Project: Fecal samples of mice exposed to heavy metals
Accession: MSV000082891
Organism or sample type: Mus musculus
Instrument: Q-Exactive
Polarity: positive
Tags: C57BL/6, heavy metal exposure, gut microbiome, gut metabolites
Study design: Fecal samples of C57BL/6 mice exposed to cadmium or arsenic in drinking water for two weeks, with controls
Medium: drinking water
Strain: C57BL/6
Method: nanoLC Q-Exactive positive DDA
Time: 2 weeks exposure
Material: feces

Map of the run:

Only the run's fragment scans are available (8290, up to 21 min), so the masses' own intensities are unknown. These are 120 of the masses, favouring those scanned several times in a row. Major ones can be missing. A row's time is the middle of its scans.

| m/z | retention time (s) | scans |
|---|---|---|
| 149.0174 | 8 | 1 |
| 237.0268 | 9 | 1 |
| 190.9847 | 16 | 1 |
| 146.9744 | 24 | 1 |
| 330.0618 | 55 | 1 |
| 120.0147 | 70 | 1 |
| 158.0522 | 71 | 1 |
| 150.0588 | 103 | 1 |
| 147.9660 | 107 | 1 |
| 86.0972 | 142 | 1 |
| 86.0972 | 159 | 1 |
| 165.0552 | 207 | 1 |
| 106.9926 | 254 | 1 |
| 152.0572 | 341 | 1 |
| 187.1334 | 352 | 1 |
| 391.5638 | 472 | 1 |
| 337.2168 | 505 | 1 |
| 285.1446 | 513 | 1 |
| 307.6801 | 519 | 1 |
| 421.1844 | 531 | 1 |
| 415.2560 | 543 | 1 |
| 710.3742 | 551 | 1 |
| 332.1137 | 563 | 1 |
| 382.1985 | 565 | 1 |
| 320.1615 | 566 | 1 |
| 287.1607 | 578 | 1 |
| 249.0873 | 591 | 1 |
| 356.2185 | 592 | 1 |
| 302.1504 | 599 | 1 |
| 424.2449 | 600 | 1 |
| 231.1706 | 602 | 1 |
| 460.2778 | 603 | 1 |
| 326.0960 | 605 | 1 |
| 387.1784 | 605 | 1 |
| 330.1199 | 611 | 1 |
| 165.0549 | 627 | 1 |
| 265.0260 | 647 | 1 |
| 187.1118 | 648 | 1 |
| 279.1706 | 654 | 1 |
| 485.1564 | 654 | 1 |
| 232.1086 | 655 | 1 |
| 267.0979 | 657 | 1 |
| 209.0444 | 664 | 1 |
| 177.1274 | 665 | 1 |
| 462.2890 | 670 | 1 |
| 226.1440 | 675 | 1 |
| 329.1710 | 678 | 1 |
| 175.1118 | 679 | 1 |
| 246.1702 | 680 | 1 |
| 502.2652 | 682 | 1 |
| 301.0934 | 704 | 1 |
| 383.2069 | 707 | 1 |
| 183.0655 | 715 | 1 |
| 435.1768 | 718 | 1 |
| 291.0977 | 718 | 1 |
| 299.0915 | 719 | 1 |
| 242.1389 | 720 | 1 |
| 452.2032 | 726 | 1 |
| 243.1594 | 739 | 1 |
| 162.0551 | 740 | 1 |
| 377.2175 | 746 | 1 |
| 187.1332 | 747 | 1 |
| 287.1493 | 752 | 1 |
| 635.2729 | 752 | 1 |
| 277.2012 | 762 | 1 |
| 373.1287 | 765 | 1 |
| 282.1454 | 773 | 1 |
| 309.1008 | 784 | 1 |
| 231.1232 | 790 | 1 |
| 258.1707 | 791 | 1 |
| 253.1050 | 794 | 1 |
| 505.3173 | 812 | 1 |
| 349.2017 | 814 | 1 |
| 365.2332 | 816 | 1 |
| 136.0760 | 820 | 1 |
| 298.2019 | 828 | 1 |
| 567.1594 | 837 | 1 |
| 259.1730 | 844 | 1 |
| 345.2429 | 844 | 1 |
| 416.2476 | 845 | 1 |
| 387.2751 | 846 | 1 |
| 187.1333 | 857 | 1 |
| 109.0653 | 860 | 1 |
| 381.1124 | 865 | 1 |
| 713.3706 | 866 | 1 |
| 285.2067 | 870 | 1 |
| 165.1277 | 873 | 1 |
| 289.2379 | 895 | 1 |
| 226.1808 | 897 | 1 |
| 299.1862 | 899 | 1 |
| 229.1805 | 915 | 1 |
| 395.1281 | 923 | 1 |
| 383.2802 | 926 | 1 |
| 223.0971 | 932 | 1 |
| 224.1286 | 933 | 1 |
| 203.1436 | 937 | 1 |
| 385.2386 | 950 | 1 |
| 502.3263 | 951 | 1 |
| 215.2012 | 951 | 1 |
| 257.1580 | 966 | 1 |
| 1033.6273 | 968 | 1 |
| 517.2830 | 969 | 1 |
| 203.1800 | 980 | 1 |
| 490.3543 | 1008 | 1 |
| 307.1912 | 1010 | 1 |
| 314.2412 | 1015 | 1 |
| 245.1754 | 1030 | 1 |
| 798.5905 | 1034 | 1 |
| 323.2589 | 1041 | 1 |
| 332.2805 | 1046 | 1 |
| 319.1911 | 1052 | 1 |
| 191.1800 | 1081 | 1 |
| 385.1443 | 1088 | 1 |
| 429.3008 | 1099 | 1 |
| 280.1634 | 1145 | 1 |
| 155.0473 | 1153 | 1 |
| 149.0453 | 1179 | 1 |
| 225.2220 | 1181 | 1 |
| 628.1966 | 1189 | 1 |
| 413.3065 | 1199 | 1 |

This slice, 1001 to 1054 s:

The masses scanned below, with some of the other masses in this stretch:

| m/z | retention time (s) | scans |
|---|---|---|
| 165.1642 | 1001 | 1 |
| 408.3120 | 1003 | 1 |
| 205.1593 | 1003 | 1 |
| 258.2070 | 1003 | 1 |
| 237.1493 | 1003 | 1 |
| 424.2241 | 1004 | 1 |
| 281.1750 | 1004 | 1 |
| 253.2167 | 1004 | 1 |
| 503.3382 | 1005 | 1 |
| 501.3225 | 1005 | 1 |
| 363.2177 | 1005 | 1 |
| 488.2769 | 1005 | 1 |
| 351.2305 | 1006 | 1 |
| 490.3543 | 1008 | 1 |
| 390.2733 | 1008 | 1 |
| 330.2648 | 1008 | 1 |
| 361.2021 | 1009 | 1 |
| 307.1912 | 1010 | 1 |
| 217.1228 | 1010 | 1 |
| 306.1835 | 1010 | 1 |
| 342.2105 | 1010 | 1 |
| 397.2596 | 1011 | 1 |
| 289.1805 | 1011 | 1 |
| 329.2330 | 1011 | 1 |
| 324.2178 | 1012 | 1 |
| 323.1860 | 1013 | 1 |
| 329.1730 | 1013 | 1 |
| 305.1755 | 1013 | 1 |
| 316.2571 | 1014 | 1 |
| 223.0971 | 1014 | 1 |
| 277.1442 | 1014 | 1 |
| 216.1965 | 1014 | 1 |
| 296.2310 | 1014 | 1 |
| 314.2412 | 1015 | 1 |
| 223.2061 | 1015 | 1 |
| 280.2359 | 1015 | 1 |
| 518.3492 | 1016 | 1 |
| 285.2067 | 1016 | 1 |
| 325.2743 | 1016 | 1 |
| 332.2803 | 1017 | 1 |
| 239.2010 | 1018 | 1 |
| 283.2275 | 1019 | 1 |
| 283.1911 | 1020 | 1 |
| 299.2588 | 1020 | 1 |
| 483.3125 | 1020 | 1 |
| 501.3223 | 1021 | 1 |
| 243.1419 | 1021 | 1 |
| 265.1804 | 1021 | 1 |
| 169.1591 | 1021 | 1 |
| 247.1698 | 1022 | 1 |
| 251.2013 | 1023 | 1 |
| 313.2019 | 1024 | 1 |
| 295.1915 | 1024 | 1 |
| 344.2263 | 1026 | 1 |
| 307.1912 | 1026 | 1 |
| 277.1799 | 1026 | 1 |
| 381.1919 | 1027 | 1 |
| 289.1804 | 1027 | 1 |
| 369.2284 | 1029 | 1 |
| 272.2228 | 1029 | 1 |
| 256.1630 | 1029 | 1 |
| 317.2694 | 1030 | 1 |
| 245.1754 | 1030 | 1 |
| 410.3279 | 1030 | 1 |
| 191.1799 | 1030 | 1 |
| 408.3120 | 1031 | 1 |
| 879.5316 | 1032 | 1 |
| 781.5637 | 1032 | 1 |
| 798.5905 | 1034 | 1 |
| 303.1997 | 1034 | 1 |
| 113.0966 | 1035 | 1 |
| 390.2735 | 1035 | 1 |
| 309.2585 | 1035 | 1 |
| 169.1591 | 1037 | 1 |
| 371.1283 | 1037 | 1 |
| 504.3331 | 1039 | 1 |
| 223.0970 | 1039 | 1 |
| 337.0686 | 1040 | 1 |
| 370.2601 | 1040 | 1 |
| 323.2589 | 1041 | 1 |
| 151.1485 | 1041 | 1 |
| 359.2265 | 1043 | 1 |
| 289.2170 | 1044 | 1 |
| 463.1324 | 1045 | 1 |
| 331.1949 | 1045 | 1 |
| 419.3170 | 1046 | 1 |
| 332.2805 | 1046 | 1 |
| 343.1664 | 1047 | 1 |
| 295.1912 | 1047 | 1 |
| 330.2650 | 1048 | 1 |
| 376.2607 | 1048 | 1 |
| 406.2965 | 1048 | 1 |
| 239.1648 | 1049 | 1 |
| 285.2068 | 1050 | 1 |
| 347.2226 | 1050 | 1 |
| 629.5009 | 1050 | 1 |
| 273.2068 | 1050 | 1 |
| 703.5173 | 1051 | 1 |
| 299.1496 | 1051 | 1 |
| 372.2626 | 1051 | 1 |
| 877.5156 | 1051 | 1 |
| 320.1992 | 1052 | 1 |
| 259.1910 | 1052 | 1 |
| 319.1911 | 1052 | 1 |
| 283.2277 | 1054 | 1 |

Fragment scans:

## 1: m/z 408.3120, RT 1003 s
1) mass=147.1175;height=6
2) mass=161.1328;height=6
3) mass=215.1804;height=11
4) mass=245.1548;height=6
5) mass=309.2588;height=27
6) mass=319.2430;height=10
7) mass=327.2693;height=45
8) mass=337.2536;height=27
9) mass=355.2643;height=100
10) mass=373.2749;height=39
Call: Fragments: 355.2643 C24H35O2+, 327.2693 C23H35O+. Composition C24H42NO4+; not identified further. Likely class: Steroids and steroid derivatives.

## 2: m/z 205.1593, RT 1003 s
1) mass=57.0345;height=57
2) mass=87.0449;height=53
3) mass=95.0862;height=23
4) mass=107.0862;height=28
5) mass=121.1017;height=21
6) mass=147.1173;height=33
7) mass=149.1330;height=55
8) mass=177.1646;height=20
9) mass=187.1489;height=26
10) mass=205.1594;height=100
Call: Peaks explained: 149.1330 C11H17+, 147.1173 C11H15+, 57.0345 C3H5O+. Composition C14H21O+; not identified further.

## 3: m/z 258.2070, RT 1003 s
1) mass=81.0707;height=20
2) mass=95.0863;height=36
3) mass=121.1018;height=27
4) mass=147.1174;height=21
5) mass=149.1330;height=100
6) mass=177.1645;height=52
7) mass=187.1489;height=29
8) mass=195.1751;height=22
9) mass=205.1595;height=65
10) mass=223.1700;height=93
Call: Fragment formulas: 223.1700 C14H23O2+, 205.1595 C14H21O+, 187.1489 C14H19+, 177.1645 C13H21+, 149.1330 C11H17+, 95.0863 C7H11+. Composition C14H28NO3+; not identified further.

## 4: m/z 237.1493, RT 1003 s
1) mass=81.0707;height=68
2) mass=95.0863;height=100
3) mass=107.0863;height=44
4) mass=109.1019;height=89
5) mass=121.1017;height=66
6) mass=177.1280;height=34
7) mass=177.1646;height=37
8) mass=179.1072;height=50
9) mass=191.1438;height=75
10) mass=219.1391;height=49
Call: Assigned product ions: 191.1438 C13H19O+, 109.1019 C8H13+, 95.0863 C7H11+, 81.0707 C6H9+. Composition C14H21O3+; not identified further.

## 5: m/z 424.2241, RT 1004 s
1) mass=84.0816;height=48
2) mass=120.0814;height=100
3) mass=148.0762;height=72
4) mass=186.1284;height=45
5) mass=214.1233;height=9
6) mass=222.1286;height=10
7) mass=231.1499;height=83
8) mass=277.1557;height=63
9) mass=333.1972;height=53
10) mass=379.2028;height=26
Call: Mass differences fit CH3NO to 379.2028. Fragment formulas: 231.1499 C14H19N2O+, 148.0762 C9H10NO+, 120.0814 C8H10N+. C24H30N3O4+; most likely C24H29N3O4 as [M+H]+. No structure assigned. Likely class: Carboxylic acids and derivatives.

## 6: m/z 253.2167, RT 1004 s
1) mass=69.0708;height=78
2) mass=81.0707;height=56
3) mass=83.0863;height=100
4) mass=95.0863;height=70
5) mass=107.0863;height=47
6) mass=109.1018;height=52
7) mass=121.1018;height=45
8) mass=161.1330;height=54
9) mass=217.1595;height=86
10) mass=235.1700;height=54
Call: Fragments: 95.0863 C7H11+, 83.0863 C6H11+, 81.0707 C6H9+, 69.0708 C5H9+. Composition C16H29O2+; not identified further.

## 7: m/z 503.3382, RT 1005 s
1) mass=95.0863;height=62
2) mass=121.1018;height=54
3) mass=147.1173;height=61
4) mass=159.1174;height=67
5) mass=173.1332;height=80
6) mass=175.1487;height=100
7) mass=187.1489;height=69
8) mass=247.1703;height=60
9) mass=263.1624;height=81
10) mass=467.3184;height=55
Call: Fragments: 187.1489 C14H19+, 175.1487 C13H19+, 173.1332 C13H17+, 159.1174 C12H15+. Composition C30H47O6+; not identified further. Likely class: Prenol lipids.

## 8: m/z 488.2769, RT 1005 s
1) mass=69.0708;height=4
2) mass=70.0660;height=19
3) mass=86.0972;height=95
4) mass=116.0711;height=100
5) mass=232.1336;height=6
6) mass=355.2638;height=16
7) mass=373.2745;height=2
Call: Peaks explained: 116.0711 C5H10NO2+, 86.0972 C5H12N+, 70.0660 C4H8N+. C26H38N3O6+; most likely C26H37N3O6 as [M+H]+. No structure assigned. Likely class: Carboxylic acids and derivatives.
Structure candidates for C26H37N3O6 [M+H]+, most likely first: CCC(C)C(NC(=O)C(=O)Cc1ccccc1)C(=O)NC(C(=O)N1CCCC1C(=O)O)C(C)CC (in silico) 9%; CCC(C)C(NC(=O)C(CC(C)C)NC(=O)C(=O)Cc1ccccc1)C(=O)N1CCCC1C(=O)O (in silico) 3%; other 88%

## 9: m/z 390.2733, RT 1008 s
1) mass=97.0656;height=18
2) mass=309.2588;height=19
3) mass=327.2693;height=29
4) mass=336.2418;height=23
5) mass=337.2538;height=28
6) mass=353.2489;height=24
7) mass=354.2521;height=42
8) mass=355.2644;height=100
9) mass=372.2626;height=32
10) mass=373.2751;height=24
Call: Mass differences fit 2 H2O to 354.2521, 3 H2O to 336.2418. Ion formula probably C24H37O4+. The selected precursor is its M+1 isotope peak.

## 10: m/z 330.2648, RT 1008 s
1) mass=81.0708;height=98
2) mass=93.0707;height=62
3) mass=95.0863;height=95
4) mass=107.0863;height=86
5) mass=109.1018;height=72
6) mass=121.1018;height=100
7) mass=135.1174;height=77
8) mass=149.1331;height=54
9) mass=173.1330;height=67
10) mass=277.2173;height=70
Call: Composition C18H36NO4+; not identified further.

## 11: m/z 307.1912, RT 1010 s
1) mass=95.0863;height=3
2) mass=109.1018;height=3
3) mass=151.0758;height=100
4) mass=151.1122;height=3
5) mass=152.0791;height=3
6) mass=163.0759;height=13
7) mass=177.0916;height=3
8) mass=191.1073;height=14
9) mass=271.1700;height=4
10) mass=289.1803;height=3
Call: Fragments: 191.1073 C12H15O2+, 163.0759 C10H11O2+, 151.0758 C9H11O2+. Tentatively 5'-Carboxy-gamma-chromanol, Cc1c(O)cc2c(c1C)OC(C)(CCCC(C)C(=O)O)CC2 or a related isomer (C18H26O4, [M+H]+).
Structure candidates for C18H26O4 [M+H]+, most likely first: 5'-Carboxy-gamma-chromanol, Cc1c(O)cc2c(c1C)OC(C)(CCCC(C)C(=O)O)CC2 40%; other 60%

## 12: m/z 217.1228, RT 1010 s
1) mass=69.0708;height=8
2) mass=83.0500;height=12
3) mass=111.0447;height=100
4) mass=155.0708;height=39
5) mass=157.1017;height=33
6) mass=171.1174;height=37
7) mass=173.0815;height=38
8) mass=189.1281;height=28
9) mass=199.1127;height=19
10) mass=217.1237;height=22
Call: Assigned ions: 199.1127 C14H15O+, 189.1281 C13H17O+, 171.1174 C13H15+, 157.1017 C12H13+, 111.0447 C6H7O2+, 83.0500 C5H7O+. Composition C14H17O2+; not identified further.

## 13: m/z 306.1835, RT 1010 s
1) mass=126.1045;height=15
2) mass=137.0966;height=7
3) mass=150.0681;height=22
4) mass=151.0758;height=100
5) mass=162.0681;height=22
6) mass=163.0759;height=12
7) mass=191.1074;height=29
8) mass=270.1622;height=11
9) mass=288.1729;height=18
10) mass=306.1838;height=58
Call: Mass differences fit H2O to 288.1729, 2 H2O to 270.1622. Tentative formulas, best first: C16H24N3O3+, score 0.64. The first would be C16H23N3O3 as [M+H]+. Under C16H24N3O3+: assigned ions: 191.1074 C12H15O2+, 151.0758 C9H11O2+. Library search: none.

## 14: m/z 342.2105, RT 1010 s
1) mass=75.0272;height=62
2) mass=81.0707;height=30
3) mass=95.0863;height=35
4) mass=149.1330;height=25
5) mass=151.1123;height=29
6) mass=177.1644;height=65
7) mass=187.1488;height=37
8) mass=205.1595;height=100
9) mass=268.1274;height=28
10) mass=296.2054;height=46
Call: Fragment formulas: 205.1595 C14H21O+, 177.1644 C13H21+. C18H32NO3S+; most likely C18H31NO3S as [M+H]+. No structure assigned.

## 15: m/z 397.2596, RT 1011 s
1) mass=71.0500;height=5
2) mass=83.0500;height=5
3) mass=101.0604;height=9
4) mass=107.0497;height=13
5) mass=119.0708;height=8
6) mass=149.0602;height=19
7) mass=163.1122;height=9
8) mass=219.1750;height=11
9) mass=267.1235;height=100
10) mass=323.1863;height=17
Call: Assigned ions: 323.1863 C18H27O5+, 267.1235 C14H19O5+, 149.0602 C9H9O2+. [M+H]+ of C22H36O6, probably CC(C)(C)c1cc(CCC(=O)OCC(CO)(CO)CO)cc(C(C)(C)C)c1O. Likely class: Fatty Acyls.
Structure candidates for C22H36O6 [M+H]+, most likely first: CC(C)(C)c1cc(CCC(=O)OCC(CO)(CO)CO)cc(C(C)(C)C)c1O 71%; CC(C)(C)c1cc(CCC(=O)C(O)C(CO)(CO)CO)cc(C(C)(C)C)c1O 3%; other 26%

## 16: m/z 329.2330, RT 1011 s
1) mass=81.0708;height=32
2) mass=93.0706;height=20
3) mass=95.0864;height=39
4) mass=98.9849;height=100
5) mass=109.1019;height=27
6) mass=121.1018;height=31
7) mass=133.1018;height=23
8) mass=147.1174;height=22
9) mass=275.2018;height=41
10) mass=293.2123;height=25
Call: Mass differences fit 2 H2O to 293.2123, 3 H2O to 275.2018. Peaks explained: 275.2018 C18H27O2+, 121.1018 C9H13+, 95.0864 C7H11+, 81.0708 C6H9+. Composition C18H33O5+; not identified further.

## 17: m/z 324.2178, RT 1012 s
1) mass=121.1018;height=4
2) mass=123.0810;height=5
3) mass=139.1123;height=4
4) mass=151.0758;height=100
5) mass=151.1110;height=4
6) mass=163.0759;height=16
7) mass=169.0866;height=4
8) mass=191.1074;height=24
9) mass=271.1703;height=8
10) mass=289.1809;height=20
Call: Appears at about the same time as scan 11, and together they fit one molecule, C18H26O4, as [M+H]+ there and [M+NH4]+ here. That would make the ion C18H30NO4+.
Structure candidates for C18H26O4 [M+NH4]+, most likely first: 5'-Carboxy-gamma-chromanol, Cc1c(O)cc2c(c1C)OC(C)(CCCC(C)C(=O)O)CC2 49%; other 51%

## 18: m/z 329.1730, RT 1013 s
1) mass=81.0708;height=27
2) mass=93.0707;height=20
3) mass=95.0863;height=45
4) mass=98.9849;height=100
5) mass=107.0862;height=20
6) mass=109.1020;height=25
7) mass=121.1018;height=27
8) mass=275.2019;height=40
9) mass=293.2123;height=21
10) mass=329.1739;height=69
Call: Appears at about the same time as scan 11, and together they fit one molecule, C18H26O4, as [M+H]+ there and [M+Na]+ here. Tentatively 5'-Carboxy-gamma-chromanol, Cc1c(O)cc2c(c1C)OC(C)(CCCC(C)C(=O)O)CC2 (C18H26O4, [M+Na]+). This ion alone may not settle the call.

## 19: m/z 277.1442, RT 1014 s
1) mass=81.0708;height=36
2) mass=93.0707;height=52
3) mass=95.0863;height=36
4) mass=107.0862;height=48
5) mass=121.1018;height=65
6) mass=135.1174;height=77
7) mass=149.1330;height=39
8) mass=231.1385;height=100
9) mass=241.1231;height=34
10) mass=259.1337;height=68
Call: Peaks explained: 259.1337 C16H19O3+, 231.1385 C15H19O2+, 135.1174 C10H15+, 121.1018 C9H13+. Composition C16H21O4+; not identified further.
Structure candidates, most likely first: CC1=C(C)C(=O)C(CCC2(C)CCC(=O)O2)=C(C)C1=O as [M+H]+ 11%; CC(=CCC1=C(C)C(=O)C(C)=C(C)C1=O)CCC(=O)O as [M+H]+ 7%; Tocopheronic acid, CC1=C(C)C(=O)C(CCC(C)(O)CCC(=O)O)=C(C)C1=O as [M+H-H2O]+ 6%; other 76%

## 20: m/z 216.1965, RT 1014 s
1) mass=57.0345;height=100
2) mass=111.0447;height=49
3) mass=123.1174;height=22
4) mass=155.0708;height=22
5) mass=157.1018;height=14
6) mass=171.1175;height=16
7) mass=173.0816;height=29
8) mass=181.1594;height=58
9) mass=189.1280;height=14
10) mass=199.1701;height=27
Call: Fragments: 181.1594 C12H21O+, 57.0345 C3H5O+. C12H26NO2+; most likely C12H22O2 as [M+NH4]+. No structure assigned.

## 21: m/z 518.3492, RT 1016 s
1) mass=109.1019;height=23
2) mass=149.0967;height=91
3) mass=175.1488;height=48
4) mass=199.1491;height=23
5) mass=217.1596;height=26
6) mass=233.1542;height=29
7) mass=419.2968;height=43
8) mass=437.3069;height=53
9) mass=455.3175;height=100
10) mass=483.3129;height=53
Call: Fragments: 455.3175 C29H43O4+, 437.3069 C29H41O3+, 149.0967 C10H13O+. Composition C30H48NO6+; not identified further.

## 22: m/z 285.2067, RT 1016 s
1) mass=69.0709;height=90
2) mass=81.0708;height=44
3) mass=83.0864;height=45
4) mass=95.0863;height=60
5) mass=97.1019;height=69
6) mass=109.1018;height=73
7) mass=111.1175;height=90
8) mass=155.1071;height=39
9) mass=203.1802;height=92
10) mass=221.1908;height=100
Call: Peaks explained: 221.1908 C15H25O+, 203.1802 C15H23+, 69.0709 C5H9+. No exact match. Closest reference: Dodecanedioic acid, O=C(O)CCCCCCCCCCC(=O)O ([M+H]+ 231.1591), shifted by +54.0470 (+C4H6). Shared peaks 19, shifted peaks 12. Likely C16H28O4, observed as [M+H]+. The link is tentative.

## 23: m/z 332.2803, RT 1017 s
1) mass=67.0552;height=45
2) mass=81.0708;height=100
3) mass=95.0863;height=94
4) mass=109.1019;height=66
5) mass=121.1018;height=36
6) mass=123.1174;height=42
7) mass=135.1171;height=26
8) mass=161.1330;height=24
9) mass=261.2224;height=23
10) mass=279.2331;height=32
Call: Assigned ions: 109.1019 C8H13+, 95.0863 C7H11+, 81.0708 C6H9+, 67.0552 C5H7+. C18H38NO4+; most likely C18H34O4 as [M+NH4]+. No structure assigned.

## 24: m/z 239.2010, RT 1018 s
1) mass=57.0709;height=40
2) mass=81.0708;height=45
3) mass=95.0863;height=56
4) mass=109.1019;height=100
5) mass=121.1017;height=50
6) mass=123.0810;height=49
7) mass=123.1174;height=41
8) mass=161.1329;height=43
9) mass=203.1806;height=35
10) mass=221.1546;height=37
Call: C15H27O2+; most likely C15H26O2 as [M+H]+. No structure assigned.

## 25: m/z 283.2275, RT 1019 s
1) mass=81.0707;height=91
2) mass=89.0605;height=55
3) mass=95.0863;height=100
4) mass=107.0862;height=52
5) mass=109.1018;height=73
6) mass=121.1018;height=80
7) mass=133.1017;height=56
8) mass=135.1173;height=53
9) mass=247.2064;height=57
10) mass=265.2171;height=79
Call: Assigned ions: 95.0863 C7H11+, 81.0707 C6H9+. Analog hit: FA 18:2;O3 | [M+H-H2O]+ | delta -27.9949 | -CO. 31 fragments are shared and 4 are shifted. That gives C17H31O3+. The link is tentative.

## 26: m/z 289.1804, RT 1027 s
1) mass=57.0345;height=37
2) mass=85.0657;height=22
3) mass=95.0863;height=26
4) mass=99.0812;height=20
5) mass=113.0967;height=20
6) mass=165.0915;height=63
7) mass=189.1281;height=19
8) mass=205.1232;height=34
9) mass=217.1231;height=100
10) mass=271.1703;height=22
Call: Fragment formulas: 217.1231 C14H17O2+, 205.1232 C13H17O2+, 165.0915 C10H13O2+, 57.0345 C3H5O+. Composition C18H25O3+; not identified further.

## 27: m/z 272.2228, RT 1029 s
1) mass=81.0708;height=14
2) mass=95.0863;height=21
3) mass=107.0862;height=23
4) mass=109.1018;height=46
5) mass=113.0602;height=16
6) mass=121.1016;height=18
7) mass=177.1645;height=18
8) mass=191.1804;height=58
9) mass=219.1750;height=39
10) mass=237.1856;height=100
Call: Peaks explained: 237.1856 C15H25O2+, 191.1804 C14H23+. C15H30NO3+; most likely C15H26O3 as [M+NH4]+. No structure assigned.

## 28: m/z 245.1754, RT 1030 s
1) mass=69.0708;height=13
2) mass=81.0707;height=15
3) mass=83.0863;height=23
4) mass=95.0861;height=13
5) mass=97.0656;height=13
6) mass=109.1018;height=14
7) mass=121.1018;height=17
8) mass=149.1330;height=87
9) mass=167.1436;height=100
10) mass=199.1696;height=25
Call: Fragments: 199.1696 C12H23O2+, 167.1436 C11H19O+, 149.1330 C11H17+, 83.0863 C6H11+. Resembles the [M+H]+ spectrum of Dodecanedioic acid (O=C(O)CCCCCCCCCCC(=O)O, m/z 231.1591); the precursor differs by +CH2. (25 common, 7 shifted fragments) That gives C13H24O4 ([M+H]+). Reads as one more CH2 (methylated form or homolog). The link is tentative.

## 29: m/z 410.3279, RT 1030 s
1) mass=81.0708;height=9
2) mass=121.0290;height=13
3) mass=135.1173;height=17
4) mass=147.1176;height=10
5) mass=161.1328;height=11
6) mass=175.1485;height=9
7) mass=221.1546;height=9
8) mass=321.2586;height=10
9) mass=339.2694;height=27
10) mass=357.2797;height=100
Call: C24H40O4, [M+NH4]+: Deoxycholic acid or an isomer (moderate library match). CC(CCC(=O)O)C1CCC2C3CCC4CC(O)CCC4(C)C3CC(O)C12C Could also be ChenoDeoxyCholic acid (CC(CCC(=O)O)C1CCC2C3C(O)CC4CC(O)CCC4(C)C3CCC12C). Class: Steroids and steroid derivatives.

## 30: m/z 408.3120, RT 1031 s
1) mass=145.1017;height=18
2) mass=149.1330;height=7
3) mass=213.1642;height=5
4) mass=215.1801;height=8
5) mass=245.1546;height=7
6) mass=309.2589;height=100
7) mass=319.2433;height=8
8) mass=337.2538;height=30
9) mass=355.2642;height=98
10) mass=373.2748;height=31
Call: Assigned product ions: 373.2748 C24H37O3+, 355.2642 C24H35O2+, 337.2538 C24H33O+, 309.2589 C23H33+. Formula C24H38O4, ion [M+NH4]+. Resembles 12-Ketolithocholic acid (C12CCC(C(C)CCC(=O)O)C1(C)C(=O)CC1C2CCC2CC(O)CCC21C) but not peak for peak; possibly an isomer. Belongs to Lipids and lipid-like molecules / Steroids and steroid derivatives.

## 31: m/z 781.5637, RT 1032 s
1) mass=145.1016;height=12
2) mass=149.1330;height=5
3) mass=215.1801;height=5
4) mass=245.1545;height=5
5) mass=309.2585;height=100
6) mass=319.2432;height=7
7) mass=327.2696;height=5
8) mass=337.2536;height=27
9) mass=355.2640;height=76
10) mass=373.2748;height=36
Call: Assigned ions: 373.2748 C24H37O3+, 355.2640 C24H35O2+, 337.2536 C24H33O+, 309.2585 C23H33+. Composition C48H77O8+; not identified further. Likely class: Steroids and steroid derivatives.

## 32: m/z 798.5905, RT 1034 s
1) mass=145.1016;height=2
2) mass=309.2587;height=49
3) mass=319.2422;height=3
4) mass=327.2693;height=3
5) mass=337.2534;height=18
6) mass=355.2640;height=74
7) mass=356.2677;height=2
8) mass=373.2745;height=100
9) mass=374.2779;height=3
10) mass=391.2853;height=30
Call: Tentatively 7alpha-hydroxy-3-oxo-5beta-cholan-24-oate, CC(CCC(=O)O)C1CCC2C3C(O)CC4CC(=O)CCC4(C)C3CCC12C or a related isomer (C24H38O4, [2M+NH4]+). Likely class: Steroids and steroid derivatives. This ion alone may not settle the call.

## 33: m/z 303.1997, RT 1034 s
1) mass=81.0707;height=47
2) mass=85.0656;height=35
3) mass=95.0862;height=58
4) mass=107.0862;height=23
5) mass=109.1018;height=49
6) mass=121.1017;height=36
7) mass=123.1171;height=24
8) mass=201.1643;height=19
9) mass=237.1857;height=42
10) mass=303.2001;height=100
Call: Peaks explained: 237.1857 C15H25O2+, 109.1018 C8H13+, 95.0862 C7H11+, 81.0707 C6H9+. Level 4: C16H31O3S+.

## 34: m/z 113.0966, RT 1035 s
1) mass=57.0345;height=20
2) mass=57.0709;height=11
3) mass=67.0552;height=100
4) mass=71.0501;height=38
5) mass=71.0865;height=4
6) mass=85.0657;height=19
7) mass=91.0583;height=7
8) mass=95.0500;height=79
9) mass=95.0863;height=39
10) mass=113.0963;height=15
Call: Peaks explained: 95.0863 C7H11+, 67.0552 C5H7+. Composition C7H13O+; not identified further.

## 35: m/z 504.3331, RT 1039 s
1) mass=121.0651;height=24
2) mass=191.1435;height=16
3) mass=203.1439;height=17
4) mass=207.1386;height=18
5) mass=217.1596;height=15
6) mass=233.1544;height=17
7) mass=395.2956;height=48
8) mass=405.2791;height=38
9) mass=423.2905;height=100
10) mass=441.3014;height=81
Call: Assigned ions: 441.3014 C28H41O4+, 423.2905 C28H39O3+, 405.2791 C28H37O2+, 395.2956 C27H39O2+, 207.1386 C13H19O2+, 121.0651 C8H9O+. C29H46NO6+; most likely C29H42O6 as [M+NH4]+. No structure assigned.

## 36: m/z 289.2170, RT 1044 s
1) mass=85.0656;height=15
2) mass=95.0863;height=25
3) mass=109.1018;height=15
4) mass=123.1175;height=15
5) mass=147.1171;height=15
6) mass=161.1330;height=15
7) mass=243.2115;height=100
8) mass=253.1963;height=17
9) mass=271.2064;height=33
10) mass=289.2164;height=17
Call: Fragments: 271.2064 C19H27O+, 243.2115 C18H27+, 95.0863 C7H11+. Composition C19H29O2+; not identified further.

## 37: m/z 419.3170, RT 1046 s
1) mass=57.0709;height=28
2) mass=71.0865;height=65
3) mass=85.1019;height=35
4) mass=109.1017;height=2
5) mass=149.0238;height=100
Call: The ion is best explained as C26H43O4+.

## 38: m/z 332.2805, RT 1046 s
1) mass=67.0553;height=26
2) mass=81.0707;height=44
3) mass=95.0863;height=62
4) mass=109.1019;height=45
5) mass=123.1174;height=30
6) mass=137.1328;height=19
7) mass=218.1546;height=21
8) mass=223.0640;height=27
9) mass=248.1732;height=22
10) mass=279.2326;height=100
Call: Fragments: 279.2326 C18H31O2+, 95.0863 C7H11+. C18H38NO4+; most likely C18H34O4 as [M+NH4]+. No structure assigned.

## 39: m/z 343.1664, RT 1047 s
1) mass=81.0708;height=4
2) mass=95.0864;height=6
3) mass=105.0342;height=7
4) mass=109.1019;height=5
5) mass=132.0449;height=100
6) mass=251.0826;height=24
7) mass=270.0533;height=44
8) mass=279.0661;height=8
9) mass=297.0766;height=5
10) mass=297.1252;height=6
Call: Fragment formulas: 297.1252 C17H17N2O3+, 132.0449 C8H6NO+, 105.0342 C7H5O+. C19H23N2O4+; most likely C19H22N2O4 as [M+H]+. No structure assigned. Likely class: Benzene and substituted derivatives.

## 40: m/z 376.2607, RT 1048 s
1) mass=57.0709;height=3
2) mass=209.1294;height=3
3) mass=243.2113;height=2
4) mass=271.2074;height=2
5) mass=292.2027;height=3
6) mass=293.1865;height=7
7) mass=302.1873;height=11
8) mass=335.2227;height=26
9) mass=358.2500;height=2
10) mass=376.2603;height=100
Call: Ion formula probably C21H34N3O3+.
Structure candidates for C21H33N3O3 [M+H]+, most likely first: CC(C)(C)C(=O)Nc1cc(NC(=O)C(C)(C)C)cc(NC(=O)C(C)(C)C)c1 34%; 16-[(aminocarbonyl)hydrazono]stachan-18-oic acid, CC12CCC3C(CCC4C(C)(C(=O)O)CCCC34C)(CC1=NNC(N)=O)C2 10%; other 56%

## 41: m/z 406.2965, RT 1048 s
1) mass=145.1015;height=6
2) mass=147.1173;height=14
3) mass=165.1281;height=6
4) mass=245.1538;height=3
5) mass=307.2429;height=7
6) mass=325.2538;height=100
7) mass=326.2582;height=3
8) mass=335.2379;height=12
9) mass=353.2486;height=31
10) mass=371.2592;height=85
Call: Assigned product ions: 371.2592 C24H35O3+, 353.2486 C24H33O2+, 325.2538 C23H33O+. Composition C24H40NO4+; not identified further. Likely class: Steroids and steroid derivatives.

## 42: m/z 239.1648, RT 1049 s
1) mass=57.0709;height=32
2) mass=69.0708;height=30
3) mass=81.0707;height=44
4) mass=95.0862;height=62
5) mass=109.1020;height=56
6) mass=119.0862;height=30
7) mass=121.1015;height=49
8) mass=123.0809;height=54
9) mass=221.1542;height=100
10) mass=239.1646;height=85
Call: Assigned ions: 221.1542 C14H21O2+, 109.1020 C8H13+, 95.0862 C7H11+. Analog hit: 12-Hydroxy lauric acid | O=C(O)CCCCCCCCCCCO | [M+H-2H2O]+ | delta +58.0055 | +C2H2O2. 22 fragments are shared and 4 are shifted. That gives C14H23O3+. Treat the relationship as a lead only.

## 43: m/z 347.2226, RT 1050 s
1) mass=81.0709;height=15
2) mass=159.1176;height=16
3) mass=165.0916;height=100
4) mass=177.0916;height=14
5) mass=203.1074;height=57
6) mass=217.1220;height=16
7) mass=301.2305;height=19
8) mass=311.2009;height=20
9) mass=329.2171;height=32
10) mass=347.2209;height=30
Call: Fragment formulas: 203.1074 C13H15O2+, 165.0916 C10H13O2+. C21H31O4+; most likely C21H30O4 as [M+H]+. No structure assigned.
Structure candidates for C21H30O4 [M+H]+, most likely first: Cc1c(C)c2c(c(C)c1O)C=CC(C)(CCCC(C)CCC(=O)O)O2 (in silico) 13%; other 87%

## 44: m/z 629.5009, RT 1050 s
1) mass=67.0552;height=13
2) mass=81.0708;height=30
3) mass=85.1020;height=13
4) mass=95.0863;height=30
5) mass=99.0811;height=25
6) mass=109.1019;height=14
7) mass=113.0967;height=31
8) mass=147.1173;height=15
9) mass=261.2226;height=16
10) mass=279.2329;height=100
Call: Appears at about the same time as scan 38, and together they fit one molecule, C18H34O4, as [M+NH4]+ there and [2M+H]+ here. That would make the ion C36H69O8+.

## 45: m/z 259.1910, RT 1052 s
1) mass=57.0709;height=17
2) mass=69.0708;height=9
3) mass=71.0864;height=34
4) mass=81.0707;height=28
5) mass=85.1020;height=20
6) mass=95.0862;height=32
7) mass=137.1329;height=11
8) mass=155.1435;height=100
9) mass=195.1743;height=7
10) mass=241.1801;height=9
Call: Assigned product ions: 155.1435 C10H19O+, 95.0862 C7H11+. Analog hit: FA 12:1;O | [M+H]+ | delta +44.0262 | +C2H4O. 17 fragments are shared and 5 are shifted. Likely C14H26O4, observed as [M+H]+. The formula is firmer than the structure.

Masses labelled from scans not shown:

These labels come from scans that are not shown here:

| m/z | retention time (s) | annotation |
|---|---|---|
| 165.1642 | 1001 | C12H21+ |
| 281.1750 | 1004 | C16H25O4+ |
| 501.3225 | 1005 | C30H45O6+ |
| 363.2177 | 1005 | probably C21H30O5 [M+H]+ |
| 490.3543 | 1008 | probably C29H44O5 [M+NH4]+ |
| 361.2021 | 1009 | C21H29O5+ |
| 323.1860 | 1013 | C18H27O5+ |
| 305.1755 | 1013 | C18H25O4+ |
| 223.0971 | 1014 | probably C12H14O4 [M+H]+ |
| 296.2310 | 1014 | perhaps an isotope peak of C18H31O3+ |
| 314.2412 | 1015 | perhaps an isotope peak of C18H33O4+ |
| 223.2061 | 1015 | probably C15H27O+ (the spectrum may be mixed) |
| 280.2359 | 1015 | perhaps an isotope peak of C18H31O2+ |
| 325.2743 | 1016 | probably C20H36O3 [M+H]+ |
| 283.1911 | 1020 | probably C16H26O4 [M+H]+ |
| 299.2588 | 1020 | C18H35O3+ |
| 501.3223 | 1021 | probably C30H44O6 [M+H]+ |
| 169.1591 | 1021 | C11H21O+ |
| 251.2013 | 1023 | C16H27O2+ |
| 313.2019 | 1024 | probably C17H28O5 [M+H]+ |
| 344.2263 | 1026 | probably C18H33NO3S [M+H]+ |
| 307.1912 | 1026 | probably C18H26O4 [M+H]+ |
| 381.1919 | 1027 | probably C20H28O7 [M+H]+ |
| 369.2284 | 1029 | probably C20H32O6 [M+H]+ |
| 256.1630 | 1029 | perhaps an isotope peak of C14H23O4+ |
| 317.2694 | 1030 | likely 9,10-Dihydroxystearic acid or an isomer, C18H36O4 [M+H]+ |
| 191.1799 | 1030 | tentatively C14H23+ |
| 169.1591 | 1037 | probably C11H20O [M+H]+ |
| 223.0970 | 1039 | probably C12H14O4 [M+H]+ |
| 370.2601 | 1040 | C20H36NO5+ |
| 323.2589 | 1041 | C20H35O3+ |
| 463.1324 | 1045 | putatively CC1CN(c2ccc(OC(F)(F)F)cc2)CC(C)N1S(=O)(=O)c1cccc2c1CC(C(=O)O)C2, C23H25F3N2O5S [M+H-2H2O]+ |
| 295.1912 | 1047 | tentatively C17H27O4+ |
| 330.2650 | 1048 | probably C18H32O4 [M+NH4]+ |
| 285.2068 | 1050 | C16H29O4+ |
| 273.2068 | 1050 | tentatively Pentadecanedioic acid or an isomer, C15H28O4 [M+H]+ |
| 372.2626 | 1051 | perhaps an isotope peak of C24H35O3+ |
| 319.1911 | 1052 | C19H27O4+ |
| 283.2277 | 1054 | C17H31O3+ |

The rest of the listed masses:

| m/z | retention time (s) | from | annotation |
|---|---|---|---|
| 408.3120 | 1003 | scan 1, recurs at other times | C24H42NO4+ (perhaps background, or a peak's tail) |
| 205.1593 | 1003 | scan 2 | C14H21O+ |
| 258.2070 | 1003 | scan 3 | C14H28NO3+ |
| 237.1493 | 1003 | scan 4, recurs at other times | C14H21O3+ (perhaps background, or a peak's tail) |
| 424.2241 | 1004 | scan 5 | probably C24H29N3O4 [M+H]+ |
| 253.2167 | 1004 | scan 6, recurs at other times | C16H29O2+ (perhaps background, or a peak's tail) |
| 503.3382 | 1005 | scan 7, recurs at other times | C30H47O6+ (perhaps background, or a peak's tail) |
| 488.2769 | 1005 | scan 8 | probably C26H37N3O6 [M+H]+ |
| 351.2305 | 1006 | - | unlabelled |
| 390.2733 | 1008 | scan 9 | perhaps an isotope peak of C24H37O4+ |
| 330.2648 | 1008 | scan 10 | C18H36NO4+ |
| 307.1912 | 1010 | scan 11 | tentatively 5'-Carboxy-gamma-chromanol or an isomer, C18H26O4 [M+H]+ |
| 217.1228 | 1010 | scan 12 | C14H17O2+ |
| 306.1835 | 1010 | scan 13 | unlabelled |
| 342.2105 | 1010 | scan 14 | probably C18H31NO3S [M+H]+ |
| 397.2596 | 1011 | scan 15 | likely CC(C)(C)c1cc(CCC(=O)OCC(CO)(CO)CO)cc(C(C)(C)C)c1O, C22H36O6 [M+H]+, usually a lab contaminant |
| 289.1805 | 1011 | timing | probably [M+H-H2O]+ of the molecule that gives 307.1912 (tentatively 5'-Carboxy-gamma-chromanol or an isomer) |
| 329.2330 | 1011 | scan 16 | C18H33O5+ |
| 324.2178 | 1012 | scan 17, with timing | probably [M+NH4]+ of the molecule that gives 307.1912 (tentatively 5'-Carboxy-gamma-chromanol or an isomer) |
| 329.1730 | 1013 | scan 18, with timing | probably [M+Na]+ of the molecule that gives 307.1912 (tentatively 5'-Carboxy-gamma-chromanol or an isomer) |
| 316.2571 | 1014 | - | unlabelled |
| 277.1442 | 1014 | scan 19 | C16H21O4+ |
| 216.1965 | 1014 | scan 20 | probably C12H22O2 [M+NH4]+ |
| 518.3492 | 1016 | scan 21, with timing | probably [M+NH4]+ of the molecule that gives 501.3223 (C30H44O6) |
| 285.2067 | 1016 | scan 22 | probably C16H28O4 [M+H]+ |
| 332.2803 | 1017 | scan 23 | probably C18H34O4 [M+NH4]+ |
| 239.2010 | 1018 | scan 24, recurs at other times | probably C15H26O2 [M+H]+ (perhaps background, or a peak's tail) |
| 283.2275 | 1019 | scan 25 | C17H31O3+ |
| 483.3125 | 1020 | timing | probably [M+H-H2O]+ of the molecule that gives 501.3223 (C30H44O6) |
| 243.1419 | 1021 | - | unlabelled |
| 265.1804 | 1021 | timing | probably [M+H-H2O]+ of the molecule that gives 283.1911 (C16H26O4) |
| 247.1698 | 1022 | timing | probably [M+H-2H2O]+ of the molecule that gives 283.1911 (C16H26O4) |
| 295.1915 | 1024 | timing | probably [M+H-H2O]+ of the molecule that gives 313.2019 (C17H28O5) |
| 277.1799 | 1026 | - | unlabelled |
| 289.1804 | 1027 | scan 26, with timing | probably [M+H-H2O]+ of the molecule that gives 307.1912 (C18H26O4) |
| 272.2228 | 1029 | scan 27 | probably C15H26O3 [M+NH4]+ |
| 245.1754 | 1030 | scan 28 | probably C13H24O4 [M+H]+ |
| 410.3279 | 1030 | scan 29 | tentatively Deoxycholic acid or an isomer, C24H40O4 [M+NH4]+ |
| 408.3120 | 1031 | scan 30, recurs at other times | tentatively 12-Ketolithocholic acid or an isomer, C24H38O4 [M+NH4]+ (perhaps background, or a peak's tail) |
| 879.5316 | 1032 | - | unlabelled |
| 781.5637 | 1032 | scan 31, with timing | probably [2M+H]+ of the molecule that gives 798.5905 (tentatively 7alpha-hydroxy-3-oxo-5beta-cholan-24-oate or an isomer) |
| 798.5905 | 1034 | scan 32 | tentatively 7alpha-hydroxy-3-oxo-5beta-cholan-24-oate or an isomer, C24H38O4 [2M+NH4]+ |
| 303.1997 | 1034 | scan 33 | C16H31O3S+ |
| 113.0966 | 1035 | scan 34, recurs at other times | C7H13O+ (perhaps background, or a peak's tail) |
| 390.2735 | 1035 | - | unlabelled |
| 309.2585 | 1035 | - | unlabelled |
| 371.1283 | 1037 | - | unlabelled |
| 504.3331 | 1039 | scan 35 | probably C29H42O6 [M+NH4]+ |
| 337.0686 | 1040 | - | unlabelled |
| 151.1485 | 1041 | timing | probably [M+H-H2O]+ of the molecule that gives 169.1591 (C11H20O) |
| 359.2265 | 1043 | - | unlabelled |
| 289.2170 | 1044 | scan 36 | C19H29O2+ |
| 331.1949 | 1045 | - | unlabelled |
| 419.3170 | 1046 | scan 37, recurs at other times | C26H43O4+ (perhaps background, or a peak's tail) |
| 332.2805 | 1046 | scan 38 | probably C18H34O4 [M+NH4]+ |
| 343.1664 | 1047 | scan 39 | probably C19H22N2O4 [M+H]+ |
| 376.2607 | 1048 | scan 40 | tentatively C21H34N3O3+ |
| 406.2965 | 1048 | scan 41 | C24H40NO4+ |
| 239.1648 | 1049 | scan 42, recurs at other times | C14H23O3+ (perhaps background, or a peak's tail) |
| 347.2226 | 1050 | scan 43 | probably C21H30O4 [M+H]+ |
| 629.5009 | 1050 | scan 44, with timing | probably [2M+H]+ of the molecule that gives 332.2805 (C18H34O4) |
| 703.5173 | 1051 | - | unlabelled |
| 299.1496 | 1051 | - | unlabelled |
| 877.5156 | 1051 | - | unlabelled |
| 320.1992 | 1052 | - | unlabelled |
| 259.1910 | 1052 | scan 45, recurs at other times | probably C14H26O4 [M+H]+ (perhaps background, or a peak's tail) |

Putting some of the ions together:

- At 1010 s, 4 masses probably come from one molecule, tentatively 5'-Carboxy-gamma-chromanol or an isomer (C18H26O4): 307.1912 [M+H]+, 329.1730 [M+Na]+, 324.2178 [M+NH4]+ and 289.1805 [M+H-H2O]+.
- At 1020 s, 3 masses probably come from one molecule, C16H26O4: 283.1911 [M+H]+, 265.1804 [M+H-H2O]+ and 247.1698 [M+H-2H2O]+.
- At 1021 s, 3 masses probably come from one molecule, C30H44O6: 501.3223 [M+H]+, 518.3492 [M+NH4]+ and 483.3125 [M+H-H2O]+.
- At 1024 s, 2 masses probably come from one molecule, C17H28O5: 313.2019 [M+H]+ and 295.1915 [M+H-H2O]+.
- At 1026 s, 2 masses probably come from one molecule, C18H26O4: 307.1912 [M+H]+ and 289.1804 [M+H-H2O]+.
- At 1034 s, 2 masses probably come from one molecule, tentatively 7alpha-hydroxy-3-oxo-5beta-cholan-24-oate or an isomer (C24H38O4): 798.5905 [2M+NH4]+ and 781.5637 [2M+H]+.
- At 1037 s, 2 masses probably come from one molecule, C11H20O: 169.1591 [M+H]+ and 151.1485 [M+H-H2O]+.
- At 1046 s, 2 masses probably come from one molecule, C18H34O4: 332.2805 [M+NH4]+ and 629.5009 [2M+H]+.